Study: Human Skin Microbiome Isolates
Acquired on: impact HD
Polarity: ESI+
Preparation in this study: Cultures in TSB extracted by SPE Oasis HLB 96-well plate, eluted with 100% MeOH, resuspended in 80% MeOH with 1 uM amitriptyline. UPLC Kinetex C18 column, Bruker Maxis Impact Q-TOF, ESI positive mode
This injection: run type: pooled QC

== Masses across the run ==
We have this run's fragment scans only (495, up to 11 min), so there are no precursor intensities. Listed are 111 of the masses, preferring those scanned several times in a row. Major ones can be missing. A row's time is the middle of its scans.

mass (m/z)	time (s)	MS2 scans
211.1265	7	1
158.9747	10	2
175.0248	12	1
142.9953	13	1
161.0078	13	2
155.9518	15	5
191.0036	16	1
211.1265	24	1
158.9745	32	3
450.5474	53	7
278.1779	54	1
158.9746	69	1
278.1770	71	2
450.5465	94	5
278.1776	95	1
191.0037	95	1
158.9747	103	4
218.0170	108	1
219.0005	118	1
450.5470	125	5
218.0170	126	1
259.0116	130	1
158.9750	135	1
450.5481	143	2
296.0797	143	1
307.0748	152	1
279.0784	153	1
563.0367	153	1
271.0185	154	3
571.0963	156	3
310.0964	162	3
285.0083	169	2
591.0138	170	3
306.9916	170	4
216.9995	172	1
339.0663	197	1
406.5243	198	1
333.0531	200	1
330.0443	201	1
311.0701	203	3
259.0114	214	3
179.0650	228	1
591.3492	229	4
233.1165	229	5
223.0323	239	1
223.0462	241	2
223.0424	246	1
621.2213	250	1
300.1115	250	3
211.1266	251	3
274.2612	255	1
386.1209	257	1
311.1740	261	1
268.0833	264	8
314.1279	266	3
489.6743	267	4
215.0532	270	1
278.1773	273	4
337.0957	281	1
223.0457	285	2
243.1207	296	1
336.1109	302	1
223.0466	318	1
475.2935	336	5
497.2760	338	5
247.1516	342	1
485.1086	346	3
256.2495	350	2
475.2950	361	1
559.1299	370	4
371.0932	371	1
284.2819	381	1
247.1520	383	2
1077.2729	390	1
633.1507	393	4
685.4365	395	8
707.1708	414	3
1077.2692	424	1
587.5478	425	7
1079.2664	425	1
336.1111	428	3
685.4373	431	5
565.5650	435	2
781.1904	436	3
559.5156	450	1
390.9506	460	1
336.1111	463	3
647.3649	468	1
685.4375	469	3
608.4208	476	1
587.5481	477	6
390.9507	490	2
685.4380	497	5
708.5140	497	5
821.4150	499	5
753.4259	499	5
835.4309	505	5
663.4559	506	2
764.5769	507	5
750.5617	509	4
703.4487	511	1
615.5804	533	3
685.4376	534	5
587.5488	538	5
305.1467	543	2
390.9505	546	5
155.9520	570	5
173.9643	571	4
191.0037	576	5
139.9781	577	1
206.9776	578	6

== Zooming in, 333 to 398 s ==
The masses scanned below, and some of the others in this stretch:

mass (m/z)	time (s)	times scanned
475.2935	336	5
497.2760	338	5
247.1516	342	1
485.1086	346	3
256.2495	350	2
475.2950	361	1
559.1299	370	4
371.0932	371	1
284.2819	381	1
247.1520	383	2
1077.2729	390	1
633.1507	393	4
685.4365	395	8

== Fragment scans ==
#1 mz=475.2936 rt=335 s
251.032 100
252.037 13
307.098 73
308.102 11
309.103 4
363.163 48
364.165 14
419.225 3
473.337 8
Tentative composition C26H35N8O+. Another ion of the same compound would help confirm this. Some main peaks are unassigned, so the spectrum may be mixed.

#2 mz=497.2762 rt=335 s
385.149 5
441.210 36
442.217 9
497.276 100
Tentative composition C26H34N8NaO+. This scan alone may not settle the call.

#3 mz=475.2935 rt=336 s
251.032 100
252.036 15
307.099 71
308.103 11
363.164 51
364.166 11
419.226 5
Tentative composition C26H35N8O+. Another ion of the same compound would help confirm this. Some main peaks are unassigned, so the spectrum may be mixed.

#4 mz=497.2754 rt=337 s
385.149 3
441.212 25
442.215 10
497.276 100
Tentative composition C26H34N8NaO+. This scan alone may not settle the call. Confidence 0.78.
Annotated peaks: 497.276: precursor | 441.212: C22H26N8NaO+ | 385.149: C18H18N8NaO+

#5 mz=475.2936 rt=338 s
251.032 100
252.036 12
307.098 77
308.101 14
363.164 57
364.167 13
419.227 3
Tentative composition C26H35N8O+. Another ion of the same compound would help confirm this. Some main peaks are unassigned, so the spectrum may be mixed.

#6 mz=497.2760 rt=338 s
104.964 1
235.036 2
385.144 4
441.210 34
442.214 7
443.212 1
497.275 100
Tentative composition C26H34N8NaO+. This scan alone may not settle the call.

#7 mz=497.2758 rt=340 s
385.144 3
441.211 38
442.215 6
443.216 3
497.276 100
Tentative composition C26H34N8NaO+. This scan alone may not settle the call. Confidence 0.78.
Annotated peaks: 497.276: precursor | 441.211: C22H26N8NaO+

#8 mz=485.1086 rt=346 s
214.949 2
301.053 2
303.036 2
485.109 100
Likely siloxane background ion. This scan alone may not settle the call. Confidence 0.93.

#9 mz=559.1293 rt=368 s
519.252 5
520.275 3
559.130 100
Tentative composition C26H25ClN6NaO3S+. This scan alone may not settle the call.

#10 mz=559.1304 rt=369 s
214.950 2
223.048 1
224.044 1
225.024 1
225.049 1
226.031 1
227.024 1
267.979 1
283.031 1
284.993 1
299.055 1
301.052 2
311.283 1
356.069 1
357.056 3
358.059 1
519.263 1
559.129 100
Tentative composition C26H25ClN6NaO3S+. This scan alone may not settle the call. Confidence 0.69.
Ranked candidates for C26H25ClN6O3S [M+Na]+: N#CCCN(C1CCCC1)S(=O)(=O)c1ccc(Nc2ncc3c(n2)-c2ccc(Cl)cc2NC(=O)C3)cc1 (8%) | [C-]#[N+]CCN(C1CCCC1)S(=O)(=O)c1ccc(Nc2ncc3c(n2)-c2ccc(Cl)cc2NC(=O)C3)cc1 (3%) | not listed (89%)
Annotated peaks: 559.129: precursor | 226.031: C13H8NOS+ | 224.044: C10H7N3NaO2+ | 223.048: C11H8N2NaO2+

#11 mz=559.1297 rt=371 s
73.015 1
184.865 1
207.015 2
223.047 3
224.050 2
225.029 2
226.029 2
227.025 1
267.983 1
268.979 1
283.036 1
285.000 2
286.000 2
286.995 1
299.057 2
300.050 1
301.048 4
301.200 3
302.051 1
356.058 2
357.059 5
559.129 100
Tentative composition C26H25ClN6NaO3S+. This scan alone may not settle the call. Confidence 0.69.
Ranked candidates for C26H25ClN6O3S [M+Na]+: N#CCCN(C1CCCC1)S(=O)(=O)c1ccc(Nc2ncc3c(n2)-c2ccc(Cl)cc2NC(=O)C3)cc1 (8%) | [C-]#[N+]CCN(C1CCCC1)S(=O)(=O)c1ccc(Nc2ncc3c(n2)-c2ccc(Cl)cc2NC(=O)C3)cc1 (3%) | not listed (89%)

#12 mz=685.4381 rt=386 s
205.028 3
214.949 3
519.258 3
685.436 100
Composition C42H63NaO4P+; not identified further. Another ion of the same compound would help confirm this.

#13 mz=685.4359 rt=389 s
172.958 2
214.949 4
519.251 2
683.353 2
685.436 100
Tentative composition C42H63NaO4P+. This scan alone may not settle the call.

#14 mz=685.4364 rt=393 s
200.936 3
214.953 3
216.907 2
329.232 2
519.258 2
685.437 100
Tentative composition C42H63NaO4P+. This scan alone may not settle the call.

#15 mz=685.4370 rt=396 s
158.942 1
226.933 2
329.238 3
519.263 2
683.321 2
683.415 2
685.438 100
Tentative composition C42H63NaO4P+. This scan alone may not settle the call.

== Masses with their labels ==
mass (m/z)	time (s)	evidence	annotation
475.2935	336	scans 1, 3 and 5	tentatively C26H35N8O+ (the spectrum may be mixed)
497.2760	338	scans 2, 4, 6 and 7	tentatively C26H34N8NaO+
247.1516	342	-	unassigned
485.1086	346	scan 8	probably a siloxane background ion
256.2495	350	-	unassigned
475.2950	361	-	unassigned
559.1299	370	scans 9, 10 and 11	tentatively C26H25ClN6NaO3S+
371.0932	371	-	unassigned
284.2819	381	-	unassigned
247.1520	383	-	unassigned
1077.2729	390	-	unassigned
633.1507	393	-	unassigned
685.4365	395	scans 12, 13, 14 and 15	probably C42H63NaO4P+